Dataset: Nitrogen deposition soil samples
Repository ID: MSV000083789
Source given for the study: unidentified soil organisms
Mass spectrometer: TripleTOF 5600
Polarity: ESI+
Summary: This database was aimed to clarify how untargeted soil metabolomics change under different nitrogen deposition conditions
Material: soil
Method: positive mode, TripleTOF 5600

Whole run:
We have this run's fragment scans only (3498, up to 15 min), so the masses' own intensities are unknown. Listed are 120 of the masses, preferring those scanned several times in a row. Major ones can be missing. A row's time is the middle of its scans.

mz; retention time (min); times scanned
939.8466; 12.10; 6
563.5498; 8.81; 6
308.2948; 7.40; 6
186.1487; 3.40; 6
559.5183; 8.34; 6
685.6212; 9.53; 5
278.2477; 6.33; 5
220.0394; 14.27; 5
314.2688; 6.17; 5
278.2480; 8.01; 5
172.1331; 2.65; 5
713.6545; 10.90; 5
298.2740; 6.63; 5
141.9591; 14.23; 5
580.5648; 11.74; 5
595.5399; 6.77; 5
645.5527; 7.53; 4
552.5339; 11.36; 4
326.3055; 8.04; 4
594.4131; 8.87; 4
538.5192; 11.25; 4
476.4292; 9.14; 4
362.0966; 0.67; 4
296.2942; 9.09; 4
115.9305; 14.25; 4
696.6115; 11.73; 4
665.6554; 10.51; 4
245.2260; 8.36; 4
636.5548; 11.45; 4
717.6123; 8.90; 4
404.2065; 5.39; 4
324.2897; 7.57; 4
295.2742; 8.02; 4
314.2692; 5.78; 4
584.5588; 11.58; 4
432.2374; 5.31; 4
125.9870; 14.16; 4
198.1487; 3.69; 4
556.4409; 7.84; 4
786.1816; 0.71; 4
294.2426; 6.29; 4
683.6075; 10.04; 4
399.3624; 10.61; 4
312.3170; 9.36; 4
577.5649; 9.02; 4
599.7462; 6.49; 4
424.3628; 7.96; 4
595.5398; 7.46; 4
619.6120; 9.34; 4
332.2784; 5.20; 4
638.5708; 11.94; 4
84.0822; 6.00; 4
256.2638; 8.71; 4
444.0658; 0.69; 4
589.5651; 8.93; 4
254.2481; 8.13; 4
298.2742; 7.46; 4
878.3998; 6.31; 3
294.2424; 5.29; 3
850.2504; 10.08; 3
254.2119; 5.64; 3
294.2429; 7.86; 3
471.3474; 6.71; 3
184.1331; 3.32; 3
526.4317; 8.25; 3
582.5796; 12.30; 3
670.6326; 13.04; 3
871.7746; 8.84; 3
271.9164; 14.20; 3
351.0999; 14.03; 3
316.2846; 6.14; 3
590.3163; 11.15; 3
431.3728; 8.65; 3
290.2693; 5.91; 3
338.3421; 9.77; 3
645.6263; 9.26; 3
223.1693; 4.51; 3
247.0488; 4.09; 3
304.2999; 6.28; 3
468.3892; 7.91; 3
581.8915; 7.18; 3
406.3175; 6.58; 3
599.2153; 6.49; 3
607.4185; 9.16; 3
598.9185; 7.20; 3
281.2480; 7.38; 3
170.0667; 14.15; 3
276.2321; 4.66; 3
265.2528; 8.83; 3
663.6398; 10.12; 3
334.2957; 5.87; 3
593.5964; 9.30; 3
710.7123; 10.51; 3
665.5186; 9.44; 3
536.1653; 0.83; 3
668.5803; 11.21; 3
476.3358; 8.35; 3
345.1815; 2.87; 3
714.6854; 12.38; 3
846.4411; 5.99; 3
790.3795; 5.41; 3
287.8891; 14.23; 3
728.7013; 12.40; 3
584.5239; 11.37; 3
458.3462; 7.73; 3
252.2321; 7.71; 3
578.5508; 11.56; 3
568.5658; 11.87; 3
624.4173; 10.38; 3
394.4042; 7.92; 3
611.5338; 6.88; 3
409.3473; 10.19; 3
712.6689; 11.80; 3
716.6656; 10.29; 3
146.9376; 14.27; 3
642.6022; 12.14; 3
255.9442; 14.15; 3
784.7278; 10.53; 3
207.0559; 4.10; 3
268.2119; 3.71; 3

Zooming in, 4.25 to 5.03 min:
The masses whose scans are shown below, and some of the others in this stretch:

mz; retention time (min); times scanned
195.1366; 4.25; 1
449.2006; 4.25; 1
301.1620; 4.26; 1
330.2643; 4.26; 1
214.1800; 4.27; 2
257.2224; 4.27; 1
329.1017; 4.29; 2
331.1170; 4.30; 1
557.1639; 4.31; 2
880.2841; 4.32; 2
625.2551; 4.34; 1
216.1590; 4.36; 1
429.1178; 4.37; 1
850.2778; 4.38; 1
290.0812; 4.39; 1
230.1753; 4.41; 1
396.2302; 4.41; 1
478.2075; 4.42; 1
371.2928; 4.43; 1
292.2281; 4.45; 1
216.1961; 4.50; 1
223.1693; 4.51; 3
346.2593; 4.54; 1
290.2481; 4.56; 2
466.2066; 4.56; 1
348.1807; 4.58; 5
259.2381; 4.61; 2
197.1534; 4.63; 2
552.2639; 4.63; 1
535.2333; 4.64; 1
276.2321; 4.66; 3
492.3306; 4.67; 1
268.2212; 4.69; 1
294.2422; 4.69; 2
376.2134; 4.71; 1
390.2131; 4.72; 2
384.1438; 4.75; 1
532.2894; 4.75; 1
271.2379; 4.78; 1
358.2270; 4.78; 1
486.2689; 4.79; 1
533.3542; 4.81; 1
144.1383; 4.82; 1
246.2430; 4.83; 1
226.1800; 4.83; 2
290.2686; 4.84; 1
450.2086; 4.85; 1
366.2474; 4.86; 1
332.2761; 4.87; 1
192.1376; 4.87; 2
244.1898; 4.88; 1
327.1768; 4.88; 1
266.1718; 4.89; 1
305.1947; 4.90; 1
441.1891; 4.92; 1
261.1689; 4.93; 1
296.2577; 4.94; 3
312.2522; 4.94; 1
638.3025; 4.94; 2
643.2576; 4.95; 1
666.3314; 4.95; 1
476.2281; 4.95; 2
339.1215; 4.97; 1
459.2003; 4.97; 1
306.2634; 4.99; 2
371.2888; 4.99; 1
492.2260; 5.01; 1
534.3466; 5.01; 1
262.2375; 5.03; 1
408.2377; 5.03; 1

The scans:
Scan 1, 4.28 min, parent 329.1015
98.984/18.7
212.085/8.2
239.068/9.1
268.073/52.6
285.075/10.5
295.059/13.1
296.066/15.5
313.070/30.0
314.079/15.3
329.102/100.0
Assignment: C18H17O6+; most likely C18H16O6 as [M+H]+. No structure assigned. Class: Flavonoids.
Annotated peaks: m/z 239.068 C15H11O3+ (loss of C3H6O3) | m/z 285.075 C16H13O5+ (loss of C2H4O) | m/z 295.059 C17H11O5+ | m/z 313.070 C17H13O6+ (loss of CH4) | m/z 329.102 precursor

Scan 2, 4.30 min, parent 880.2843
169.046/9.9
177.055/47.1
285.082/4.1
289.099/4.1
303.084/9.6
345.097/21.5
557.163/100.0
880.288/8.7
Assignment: [M+NH4]+ of C40H46O21; a weak lead is COc1cc(C=CC(=O)OCC2OC(COC(C)=O)(OC3OC(COC(C)=O)C(OC(C)=O)C(O)C3OC(C)=O)C(OC(=O)C=Cc3ccc(O)c(OC)c3)C2O)ccc1O or something close to it. Class: Carboxylic acids and derivatives.
Annotated peaks: m/z 177.055 C10H9O3+ | m/z 285.082 C9H17O10+ | m/z 289.099 C23H13+ | m/z 303.084 C16H15O6+ | m/z 345.097 C18H17O7+ | m/z 557.163 C28H29O12+ | m/z 880.288 precursor

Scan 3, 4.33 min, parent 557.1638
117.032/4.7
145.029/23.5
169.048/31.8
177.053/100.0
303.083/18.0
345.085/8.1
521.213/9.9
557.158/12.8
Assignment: The ion is C28H29O12+.

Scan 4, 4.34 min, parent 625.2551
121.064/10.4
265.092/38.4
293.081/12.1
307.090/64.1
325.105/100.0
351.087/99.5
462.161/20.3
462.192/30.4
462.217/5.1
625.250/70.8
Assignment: [M+H]+ of C36H36N2O8: Grossamide or its isomer, COc1cc(C2Oc3c(OC)cc(C=CC(=O)NCCc4ccc(O)cc4)cc3C2C(=O)NCCc2ccc(O)cc2)ccc1O, or an isomer much like it. Class: 2-arylbenzofuran flavonoids.
Possible structures for C36H36N2O8 [M+H]+ (probability): Grossamide or its isomer, COc1cc(C2Oc3c(OC)cc(C=CC(=O)NCCc4ccc(O)cc4)cc3C2C(=O)NCCc2ccc(O)cc2)ccc1O 0.49 | COc1cc(C=C(Oc2ccc(C=CC(=O)NCCc3ccc(O)cc3)cc2OC)C(=O)NCCc2ccc(O)cc2)ccc1O 0.03 | none of these 0.48
Annotated peaks: m/z 121.064 C8H9O+ | m/z 265.092 C10H17O8+ | m/z 293.081 C18H13O4+ | m/z 307.090 C14H15N2O6+ | m/z 351.087 C20H15O6+ | m/z 462.192 C27H28NO6+ | m/z 625.250 precursor

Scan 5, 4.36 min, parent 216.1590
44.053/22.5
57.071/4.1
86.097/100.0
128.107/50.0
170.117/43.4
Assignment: C11H21NO3, seen as [M+H]+; assigned to Ethyl 3-(N-butylacetamido)propionate, CCCCN(CCC(=O)OCC)C(C)=O. Class: Carboxylic acids and derivatives.
Possible structures for C11H21NO3 [M+H]+ (probability): Ethyl 3-(N-butylacetamido)propionate, CCCCN(CCC(=O)OCC)C(C)=O 0.93 | none of these 0.07
Annotated peaks: m/z 57.071 C4H9+ (piece *CCCC) | m/z 86.097 C5H12N+ | m/z 128.107 C7H14NO+ (piece *CN(CCCC)C(C)=O) | m/z 170.117 C9H16NO2+ (loss of C2H6O)

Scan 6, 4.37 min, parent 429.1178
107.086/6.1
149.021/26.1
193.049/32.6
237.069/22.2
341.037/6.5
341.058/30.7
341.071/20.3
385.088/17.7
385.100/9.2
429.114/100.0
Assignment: Best ion formula, uncertain: C22H21O9+. A better scan would help confirm this.

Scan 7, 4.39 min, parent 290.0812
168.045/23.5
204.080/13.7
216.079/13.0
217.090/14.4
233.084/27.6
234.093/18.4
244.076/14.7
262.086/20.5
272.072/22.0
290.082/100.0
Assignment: Tentatively 2-(3-Hydroxyquinolin-2-yl)indene-1,3-dione, O=C1c2ccccc2C(=O)C1c1nc2ccccc2cc1O (C18H11NO3, [M+H]+). A better scan would help confirm this.
Possible structures for C18H11NO3 [M+H]+ (probability): 2-(3-Hydroxyquinolin-2-yl)indene-1,3-dione, O=C1c2ccccc2C(=O)C1c1nc2ccccc2cc1O 0.53 | 3-hydroxy-2-(3-hydroxyquinolin-2-yl)inden-1-one, O=C1C(c2nc3ccccc3cc2O)=C(O)c2ccccc21 0.03 | none of these 0.44
Annotated peaks: m/z 168.045 C11H6NO+ | m/z 204.080 C15H10N+ (loss of C3H2O3) | m/z 234.093 C16H12NO+ (loss of C2O2) | m/z 244.076 C17H10NO+ (loss of CH2O2) | m/z 262.086 C17H12NO2+ (loss of CO) | m/z 272.072 C18H10NO2+ (loss of H2O) | m/z 290.082 precursor

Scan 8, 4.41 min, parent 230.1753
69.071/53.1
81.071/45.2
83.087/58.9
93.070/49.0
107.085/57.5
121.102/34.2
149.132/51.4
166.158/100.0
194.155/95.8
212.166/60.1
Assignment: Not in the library, but it fragments like Dodecanedioic acid (O=C(O)CCCCCCCCCCC(=O)O) offset by -0.9840 = +HN -O. That gives C12H23NO3 ([M+H]+). Reads as O replaced by NH (such as acid to amide). The formula is firmer than the structure.
Annotated peaks: m/z 69.071 C5H9+ | m/z 81.071 C6H9+ | m/z 83.087 C6H11+ | m/z 93.070 C7H9+ | m/z 107.085 C8H11+ | m/z 121.102 C9H13+ | m/z 149.132 C11H17+ | m/z 166.158 C11H20N+ (loss of CH2O2 + H2O) | m/z 194.155 C12H20NO+ (loss of 2 H2O) | m/z 212.166 C12H22NO2+ (loss of H2O)

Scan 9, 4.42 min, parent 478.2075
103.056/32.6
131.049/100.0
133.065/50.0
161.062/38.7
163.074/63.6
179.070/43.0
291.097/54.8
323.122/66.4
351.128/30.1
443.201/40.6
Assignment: Best ion formula, uncertain: C24H32NO9+.
Annotated peaks: m/z 131.049 C9H7O+ | m/z 133.065 C9H9O+ | m/z 163.074 C10H11O2+ | m/z 179.070 C10H11O3+

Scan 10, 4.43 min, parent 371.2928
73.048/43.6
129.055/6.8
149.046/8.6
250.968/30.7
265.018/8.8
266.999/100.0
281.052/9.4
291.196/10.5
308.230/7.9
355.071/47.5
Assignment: Likely siloxane background ion.

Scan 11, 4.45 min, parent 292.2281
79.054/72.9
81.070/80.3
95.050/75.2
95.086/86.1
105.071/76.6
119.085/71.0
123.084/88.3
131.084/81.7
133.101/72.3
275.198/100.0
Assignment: Low-mass fragments fit 95.086 C7H11+, 81.070 C6H9+, 79.054 C6H7+. Formula: undetermined. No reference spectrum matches.

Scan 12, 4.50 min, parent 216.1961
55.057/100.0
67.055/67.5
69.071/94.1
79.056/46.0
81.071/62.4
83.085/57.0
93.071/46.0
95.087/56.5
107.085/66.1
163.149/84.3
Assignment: The ion is C12H26NO2+.
Possible structures for C12H25NO2 [M+H]+ (probability): 12-hydroxydodecanamide, NC(=O)CCCCCCCCCCCO 0.15 | 3-hydroxydodecanamide, CCCCCCCCCC(O)CC(N)=O 0.07 | none of these 0.78
Annotated peaks: m/z 67.055 C5H7+ | m/z 69.071 C5H9+ | m/z 79.056 C6H7+ | m/z 81.071 C6H9+ | m/z 83.085 C6H11+ | m/z 93.071 C7H9+ | m/z 95.087 C7H11+ | m/z 107.085 C8H11+ | m/z 163.149 C12H19+ (loss of 2 H2O + NH3)

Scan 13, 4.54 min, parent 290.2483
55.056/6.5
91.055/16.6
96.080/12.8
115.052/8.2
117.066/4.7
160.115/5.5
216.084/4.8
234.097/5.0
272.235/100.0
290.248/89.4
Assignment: Ranked ion formulas (unconfirmed): C19H32NO+, score 0.94. The first would be C19H31NO as [M+H]+. Assuming C19H32NO+: fragments: 272.235 C19H30N+, 96.080 C6H10N+, 91.055 C7H7+. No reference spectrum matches.

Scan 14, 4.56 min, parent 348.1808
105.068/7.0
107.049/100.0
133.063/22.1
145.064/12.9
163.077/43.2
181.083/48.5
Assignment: C19H26NO5+; most likely C19H22O5 as [M+NH4]+. No structure assigned. Class: Benzene and substituted derivatives.
Possible structures for C19H22O5 [M+NH4]+ (probability): OCC(O)COc1ccc(Cc2ccc(OCC3CO3)cc2)cc1 0.59 | none of these 0.41
Annotated peaks: m/z 107.049 C7H7O+ | m/z 133.063 C9H9O+ | m/z 145.064 C10H9O+ | m/z 163.077 C10H11O2+

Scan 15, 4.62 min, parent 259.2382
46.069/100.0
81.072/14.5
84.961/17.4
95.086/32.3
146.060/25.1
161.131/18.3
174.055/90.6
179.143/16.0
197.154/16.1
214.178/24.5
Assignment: Low-mass fragments fit 95.086 C7H11+. Formula: undetermined. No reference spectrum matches.

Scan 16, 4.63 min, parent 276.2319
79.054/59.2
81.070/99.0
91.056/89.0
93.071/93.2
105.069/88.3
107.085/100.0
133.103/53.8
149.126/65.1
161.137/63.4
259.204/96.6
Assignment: The ion is C18H30NO+. A better scan would help confirm this.
Annotated peaks: m/z 79.054 C6H7+ | m/z 81.070 C6H9+ | m/z 91.056 C7H7+ | m/z 93.071 C7H9+ | m/z 105.069 C8H9+ | m/z 107.085 C8H11+ | m/z 259.204 C18H27O+ (loss of NH3)

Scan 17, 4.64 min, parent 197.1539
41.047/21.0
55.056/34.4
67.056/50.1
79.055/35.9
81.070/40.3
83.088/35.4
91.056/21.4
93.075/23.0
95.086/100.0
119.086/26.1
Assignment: The ion is C12H21O2+.
Annotated peaks: m/z 67.056 C5H7+ | m/z 79.055 C6H7+ | m/z 81.070 C6H9+ | m/z 91.056 C7H7+ | m/z 95.086 C7H11+ | m/z 119.086 C9H11+

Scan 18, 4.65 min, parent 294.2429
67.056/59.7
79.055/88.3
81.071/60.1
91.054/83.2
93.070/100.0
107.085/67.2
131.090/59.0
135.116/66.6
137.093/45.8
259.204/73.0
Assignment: The ion is C18H32NO2+. A better scan would help confirm this.
Annotated peaks: m/z 79.055 C6H7+ | m/z 81.071 C6H9+ | m/z 91.054 C7H7+ | m/z 93.070 C7H9+ | m/z 107.085 C8H11+ | m/z 135.116 C10H15+ | m/z 259.204 C18H27O+ (loss of H2O + NH3)

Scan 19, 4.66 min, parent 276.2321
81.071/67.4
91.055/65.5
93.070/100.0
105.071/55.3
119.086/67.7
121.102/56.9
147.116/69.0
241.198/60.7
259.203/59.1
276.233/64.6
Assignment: The ion is C18H30NO+.
Annotated peaks: m/z 81.071 C6H9+ | m/z 91.055 C7H7+ | m/z 93.070 C7H9+ | m/z 105.071 C8H9+ | m/z 119.086 C9H11+ | m/z 121.102 C9H13+ | m/z 147.116 C11H15+ | m/z 259.203 C18H27O+ (loss of NH3) | m/z 276.233 precursor

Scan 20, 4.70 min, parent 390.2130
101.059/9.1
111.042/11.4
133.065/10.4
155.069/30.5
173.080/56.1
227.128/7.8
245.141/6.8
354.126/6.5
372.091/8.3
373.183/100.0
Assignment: C18H32NO8+; most likely C18H28O8 as [M+NH4]+. No structure assigned. Class: Carboxylic acids and derivatives.
Possible structures for C18H28O8 [M+NH4]+ (probability): O=C1CCCCC(=O)OCCOC(=O)CCCCC(=O)OCCCCO1 (in silico) 0.11 | none of these 0.89
Annotated peaks: m/z 101.059 C5H9O2+ | m/z 133.065 C9H9O+ | m/z 155.069 C8H11O3+ | m/z 173.080 C8H13O4+ | m/z 227.128 C12H19O4+ | m/z 373.183 C18H29O8+ (loss of NH3)

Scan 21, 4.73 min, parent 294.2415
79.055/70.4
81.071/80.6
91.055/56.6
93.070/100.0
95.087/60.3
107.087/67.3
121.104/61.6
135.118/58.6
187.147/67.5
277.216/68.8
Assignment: The ion is C18H32NO2+.
Annotated peaks: m/z 79.055 C6H7+ | m/z 91.055 C7H7+ | m/z 93.070 C7H9+ | m/z 107.087 C8H11+ | m/z 135.118 C10H15+ | m/z 277.216 C18H29O2+ (loss of NH3)

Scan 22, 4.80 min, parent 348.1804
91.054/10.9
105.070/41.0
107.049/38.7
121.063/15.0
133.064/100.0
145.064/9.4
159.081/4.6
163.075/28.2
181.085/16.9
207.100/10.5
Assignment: The ion is C19H26NO5+.
Annotated peaks: m/z 91.054 C7H7+ | m/z 105.070 C8H9+ | m/z 107.049 C7H7O+ | m/z 121.063 C8H9O+ | m/z 133.064 C9H9O+ | m/z 145.064 C10H9O+ | m/z 159.081 C11H11O+ | m/z 163.075 C10H11O2+ | m/z 181.085 C10H13O3+ | m/z 207.100 C12H15O3+

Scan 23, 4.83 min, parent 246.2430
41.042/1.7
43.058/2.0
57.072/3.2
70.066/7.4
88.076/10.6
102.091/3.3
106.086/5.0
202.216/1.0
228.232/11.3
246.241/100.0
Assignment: The ion is C14H32NO2+.
Annotated peaks: m/z 202.216 C12H28NO+ (loss of C2H4O) | m/z 228.232 C14H30NO+ (loss of H2O) | m/z 246.241 precursor

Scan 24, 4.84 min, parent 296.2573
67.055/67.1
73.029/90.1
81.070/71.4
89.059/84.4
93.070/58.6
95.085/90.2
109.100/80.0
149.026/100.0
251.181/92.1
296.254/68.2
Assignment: Low-mass fragments fit 95.085 C7H11+, 93.070 C7H9+, 89.059 C4H9O2+, 81.070 C6H9+, 73.029 C3H5O2+, 67.055 C5H7+. Formula: undetermined. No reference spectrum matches.

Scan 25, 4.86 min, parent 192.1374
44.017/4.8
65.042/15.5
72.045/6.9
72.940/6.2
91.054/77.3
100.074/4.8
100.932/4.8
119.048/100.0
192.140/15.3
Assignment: The ion is C12H18NO+. Class: Benzene and substituted derivatives.
Annotated peaks: m/z 72.045 C3H6NO+ | m/z 91.054 C7H7+ | m/z 100.074 C5H10NO+ (loss of C7H8) | m/z 119.048 C8H7O+ (loss of C4H11N) | m/z 192.140 precursor

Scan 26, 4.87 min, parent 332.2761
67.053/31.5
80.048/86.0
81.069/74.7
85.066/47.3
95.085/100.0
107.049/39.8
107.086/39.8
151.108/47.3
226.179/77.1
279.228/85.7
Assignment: The ion is C18H38NO4+. A better scan would help confirm this.
Annotated peaks: m/z 67.053 C5H7+ | m/z 81.069 C6H9+ | m/z 85.066 C5H9O+ | m/z 95.085 C7H11+ | m/z 107.049 C7H7O+ | m/z 107.086 C8H11+

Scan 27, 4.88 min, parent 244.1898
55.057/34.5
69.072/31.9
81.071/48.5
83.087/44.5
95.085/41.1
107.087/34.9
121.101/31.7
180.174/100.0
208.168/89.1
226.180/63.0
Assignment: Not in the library, but it fragments like Brassylic acid (O=C(O)CCCCCCCCCCCC(=O)O) offset by -0.9840 = +HN -O. Likely C13H25NO3, observed as [M+H]+. Suggests O replaced by NH (such as acid to amide). The link is tentative.
Annotated peaks: m/z 81.071 C6H9+ | m/z 95.085 C7H11+ | m/z 107.087 C8H11+ | m/z 121.101 C9H13+ | m/z 180.174 C12H22N+ (loss of CH2O2 + H2O) | m/z 208.168 C13H22NO+ (loss of 2 H2O) | m/z 226.180 C13H24NO2+ (loss of H2O)

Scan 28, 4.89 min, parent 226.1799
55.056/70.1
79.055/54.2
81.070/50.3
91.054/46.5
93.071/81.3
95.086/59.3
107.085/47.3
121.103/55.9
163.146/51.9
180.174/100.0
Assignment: Appears at about the same time as scan 27, and together they fit one molecule, C13H25NO3, as [M+H]+ there and [M+H-H2O]+ here. That would make the ion C13H24NO2+.
Annotated peaks: m/z 55.056 C4H7+ | m/z 79.055 C6H7+ | m/z 81.070 C6H9+ | m/z 91.054 C7H7+ | m/z 93.071 C7H9+ | m/z 95.086 C7H11+ | m/z 107.085 C8H11+ | m/z 180.174 C12H22N+ (loss of CH2O2)

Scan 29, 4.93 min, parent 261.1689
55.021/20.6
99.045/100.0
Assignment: C13H25O5+; most likely C13H24O5 as [M+H]+. No structure assigned. Class: Carboxylic acids and derivatives. A better scan would help confirm this.
Possible structures for C13H24O5 [M+H]+ (probability): 2-[2-(2-butoxyethoxy)ethoxy]ethyl prop-2-enoate, C=CC(=O)OCCOCCOCCOCCCC 0.33 | none of these 0.67
Annotated peaks: m/z 99.045 C5H7O2+

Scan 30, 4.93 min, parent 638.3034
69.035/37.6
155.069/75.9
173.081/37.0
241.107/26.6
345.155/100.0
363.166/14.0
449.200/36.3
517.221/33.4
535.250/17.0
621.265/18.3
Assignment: Tentatively CC(O)CC(=O)OC(C)CC(=O)OC(C)CC(=O)OC(C)CC(=O)OC(C)CC(=O)OC(C)CC(=O)OC(C)CC(=O)O (C28H44O15, [M+NH4]+). Class: Carboxylic acids and derivatives. A better scan would help confirm this.
Possible structures for C28H44O15 [M+NH4]+ (probability): CC(O)CC(=O)OC(C)CC(=O)OC(C)CC(=O)OC(C)CC(=O)OC(C)CC(=O)OC(C)CC(=O)OC(C)CC(=O)O 0.69 | none of these 0.31
Annotated peaks: m/z 155.069 C8H11O3+ | m/z 173.081 C8H13O4+ | m/z 241.107 C12H17O5+ | m/z 345.155 C16H25O8+ | m/z 363.166 C16H27O9+ | m/z 449.200 C20H33O11+

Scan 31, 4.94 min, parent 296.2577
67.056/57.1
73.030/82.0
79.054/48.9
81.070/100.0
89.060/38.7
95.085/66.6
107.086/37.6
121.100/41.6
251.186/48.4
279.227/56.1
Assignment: C18H34NO2+; most likely C18H33NO2 as [M+H]+. No structure assigned.
Annotated peaks: m/z 73.030 C3H5O2+ | m/z 79.054 C6H7+ | m/z 81.070 C6H9+ | m/z 95.085 C7H11+ | m/z 107.086 C8H11+ | m/z 121.100 C9H13+

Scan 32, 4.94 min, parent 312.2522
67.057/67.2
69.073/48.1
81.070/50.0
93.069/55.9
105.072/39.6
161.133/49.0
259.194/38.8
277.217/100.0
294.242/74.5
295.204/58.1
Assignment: The ion is C18H34NO3+.

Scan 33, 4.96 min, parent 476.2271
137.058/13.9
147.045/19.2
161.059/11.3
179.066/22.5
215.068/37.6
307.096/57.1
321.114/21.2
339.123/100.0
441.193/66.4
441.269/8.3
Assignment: Precursor loses H2O + NH3 to 441.193. Formula: undetermined. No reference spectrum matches.

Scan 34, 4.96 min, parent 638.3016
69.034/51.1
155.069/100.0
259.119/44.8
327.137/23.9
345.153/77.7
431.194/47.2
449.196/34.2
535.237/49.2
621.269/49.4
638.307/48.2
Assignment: Tentatively CC(O)CC(=O)OC(C)CC(=O)OC(C)CC(=O)OC(C)CC(=O)OC(C)CC(=O)OC(C)CC(=O)OC(C)CC(=O)O (C28H44O15, [M+NH4]+). Class: Carboxylic acids and derivatives. A better scan would help confirm this.
Possible structures for C28H44O15 [M+NH4]+ (probability): CC(O)CC(=O)OC(C)CC(=O)OC(C)CC(=O)OC(C)CC(=O)OC(C)CC(=O)OC(C)CC(=O)OC(C)CC(=O)O 0.70 | none of these 0.30
Annotated peaks: m/z 69.034 C4H5O+ | m/z 155.069 C8H11O3+ | m/z 259.119 C12H19O6+ | m/z 327.137 C23H19O2+ | m/z 345.153 C16H25O8+ | m/z 431.194 C20H31O10+ | m/z 535.237 C24H39O13+ | m/z 621.269 C28H45O15+ (loss of NH3) | m/z 638.307 precursor

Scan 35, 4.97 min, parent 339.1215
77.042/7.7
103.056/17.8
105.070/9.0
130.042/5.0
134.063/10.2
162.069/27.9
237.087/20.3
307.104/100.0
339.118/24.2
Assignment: The ion is C20H19O5+. A better scan would help confirm this.

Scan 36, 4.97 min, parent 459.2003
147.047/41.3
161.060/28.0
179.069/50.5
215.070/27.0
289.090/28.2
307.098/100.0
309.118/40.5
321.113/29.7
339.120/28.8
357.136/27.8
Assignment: Best ion formula, uncertain: C25H31O8+. This ion alone may not settle the call.

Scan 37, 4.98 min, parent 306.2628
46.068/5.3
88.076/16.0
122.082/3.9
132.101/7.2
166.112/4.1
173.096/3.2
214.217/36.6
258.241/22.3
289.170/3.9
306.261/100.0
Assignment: Best ion formula, uncertain: C16H36NO4+.
Possible structures for C16H35NO4 [M+H]+ (probability): 3-[decyl(2,3-dihydroxypropyl)amino]propane-1,2-diol, CCCCCCCCCCN(CC(O)CO)CC(O)CO 0.09 | CCCCCCCCCC[N+]([O-])(CCO)CCOCCO (in silico) 0.06 | none of these 0.85
Annotated peaks: m/z 88.076 C4H10NO+ | m/z 122.082 C4H12NO3+ | m/z 132.101 C6H14NO2+ | m/z 214.217 C13H28NO+ (loss of C3H8O3) | m/z 258.241 C15H32NO2+ (loss of CH4O2) | m/z 306.261 precursor

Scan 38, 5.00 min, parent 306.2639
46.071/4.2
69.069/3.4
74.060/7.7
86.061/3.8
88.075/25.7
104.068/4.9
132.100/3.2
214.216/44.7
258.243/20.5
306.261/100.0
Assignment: Best ion formula, uncertain: C16H36NO4+.
Possible structures for C16H35NO4 [M+H]+ (probability): 3-[decyl(2,3-dihydroxypropyl)amino]propane-1,2-diol, CCCCCCCCCCN(CC(O)CO)CC(O)CO 0.09 | CCCCCCCCCC[N+]([O-])(CCO)CCOCCO (in silico) 0.06 | none of these 0.85
Annotated peaks: m/z 69.069 C5H9+ | m/z 74.060 C3H8NO+ | m/z 86.061 C4H8NO+ | m/z 88.075 C4H10NO+ | m/z 214.216 C13H28NO+ (loss of C3H8O3) | m/z 258.243 C15H32NO2+ (loss of CH4O2) | m/z 306.261 precursor

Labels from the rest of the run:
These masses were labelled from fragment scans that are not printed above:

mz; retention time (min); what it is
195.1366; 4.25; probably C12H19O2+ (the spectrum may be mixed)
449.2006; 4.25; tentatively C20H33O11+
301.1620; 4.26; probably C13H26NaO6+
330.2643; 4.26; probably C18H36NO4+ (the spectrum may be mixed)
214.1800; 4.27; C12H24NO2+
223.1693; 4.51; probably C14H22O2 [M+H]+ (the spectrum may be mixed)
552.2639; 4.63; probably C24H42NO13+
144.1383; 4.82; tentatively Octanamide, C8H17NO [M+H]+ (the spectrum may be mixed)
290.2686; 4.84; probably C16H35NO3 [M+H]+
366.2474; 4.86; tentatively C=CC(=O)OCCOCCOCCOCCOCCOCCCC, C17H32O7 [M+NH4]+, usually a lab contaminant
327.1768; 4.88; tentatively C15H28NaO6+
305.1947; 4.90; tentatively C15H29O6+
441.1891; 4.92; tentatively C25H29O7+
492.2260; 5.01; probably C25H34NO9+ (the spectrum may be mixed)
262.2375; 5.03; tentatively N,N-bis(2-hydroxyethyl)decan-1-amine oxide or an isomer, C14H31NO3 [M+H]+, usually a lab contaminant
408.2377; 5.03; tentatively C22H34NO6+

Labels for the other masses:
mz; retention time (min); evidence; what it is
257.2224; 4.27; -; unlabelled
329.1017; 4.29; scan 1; probably C18H16O6 [M+H]+
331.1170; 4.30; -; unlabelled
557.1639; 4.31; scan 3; probably C28H29O12+
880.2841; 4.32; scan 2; tentatively COc1cc(C=CC(=O)OCC2OC(COC(C)=O)(OC3OC(COC(C)=O)C(OC(C)=O)C(O)C3OC(C)=O)C(OC(=O)C=Cc3ccc(O)c(OC)c3)C2O)ccc1O or an isomer, C40H46O21 [M+NH4]+
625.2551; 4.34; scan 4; Grossamide or its isomer, C36H36N2O8 [M+H]+
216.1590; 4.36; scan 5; Ethyl 3-(N-butylacetamido)propionate, C11H21NO3 [M+H]+
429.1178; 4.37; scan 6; tentatively C22H21O9+
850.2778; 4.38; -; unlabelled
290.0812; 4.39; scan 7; tentatively 2-(3-Hydroxyquinolin-2-yl)indene-1,3-dione, C18H11NO3 [M+H]+
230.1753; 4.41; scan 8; probably C12H23NO3 [M+H]+
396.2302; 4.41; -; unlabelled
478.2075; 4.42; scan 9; tentatively C24H32NO9+
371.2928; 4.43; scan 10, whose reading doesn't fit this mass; unlabelled
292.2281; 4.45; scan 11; unlabelled
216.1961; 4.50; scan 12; C12H26NO2+
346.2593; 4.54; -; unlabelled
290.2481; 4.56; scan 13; unlabelled
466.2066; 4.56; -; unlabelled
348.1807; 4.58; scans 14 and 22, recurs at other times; probably C19H22O5 [M+NH4]+ (perhaps background, or a peak's tail)
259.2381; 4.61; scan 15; unlabelled
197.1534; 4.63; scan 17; C12H21O2+
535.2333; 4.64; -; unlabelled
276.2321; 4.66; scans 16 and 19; probably C18H30NO+
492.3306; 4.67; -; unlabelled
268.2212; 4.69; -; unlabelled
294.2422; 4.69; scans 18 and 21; probably C18H32NO2+
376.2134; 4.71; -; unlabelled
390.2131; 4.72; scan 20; probably C18H28O8 [M+NH4]+
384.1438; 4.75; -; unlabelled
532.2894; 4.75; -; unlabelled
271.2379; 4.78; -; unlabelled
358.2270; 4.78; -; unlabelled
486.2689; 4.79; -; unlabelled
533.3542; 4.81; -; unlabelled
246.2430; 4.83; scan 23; C14H32NO2+
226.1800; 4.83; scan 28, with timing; probably [M+H-H2O]+ of the molecule that gives 244.1898 (C13H25NO3)
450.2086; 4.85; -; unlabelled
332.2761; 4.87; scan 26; probably C18H38NO4+
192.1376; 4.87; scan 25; C12H18NO+
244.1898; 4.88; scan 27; probably C13H25NO3 [M+H]+
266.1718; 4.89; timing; probably [M+Na]+ of the molecule that gives 244.1898 (C13H25NO3)
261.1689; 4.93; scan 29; probably C13H24O5 [M+H]+
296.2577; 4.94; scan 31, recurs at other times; probably C18H33NO2 [M+H]+ (perhaps background, or a peak's tail)
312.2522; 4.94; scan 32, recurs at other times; probably C18H34NO3+ (perhaps background, or a peak's tail)
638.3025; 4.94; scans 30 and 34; tentatively CC(O)CC(=O)OC(C)CC(=O)OC(C)CC(=O)OC(C)CC(=O)OC(C)CC(=O)OC(C)CC(=O)OC(C)CC(=O)O, C28H44O15 [M+NH4]+, usually a lab contaminant
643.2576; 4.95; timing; probably [M+Na]+ of the molecule that gives 638.3025 (C28H44O15), usually a lab contaminant
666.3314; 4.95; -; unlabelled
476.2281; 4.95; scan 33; unlabelled
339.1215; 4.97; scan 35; probably C20H19O5+
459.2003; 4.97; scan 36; tentatively C25H31O8+
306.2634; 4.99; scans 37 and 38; tentatively C16H36NO4+
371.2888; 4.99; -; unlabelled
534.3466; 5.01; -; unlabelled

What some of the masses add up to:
- At 4.88 min, 3 masses probably come from one molecule, C13H25NO3: 244.1898 [M+H]+, 266.1718 [M+Na]+ and 226.1800 [M+H-H2O]+.
- At 4.94 min, 2 masses probably come from one molecule, tentatively CC(O)CC(=O)OC(C)CC(=O)OC(C)CC(=O)OC(C)CC(=O)OC(C)CC(=O)OC(C)CC(=O)OC(C)CC(=O)O (C28H44O15), usually a lab contaminant: 638.3025 [M+NH4]+ and 643.2576 [M+Na]+.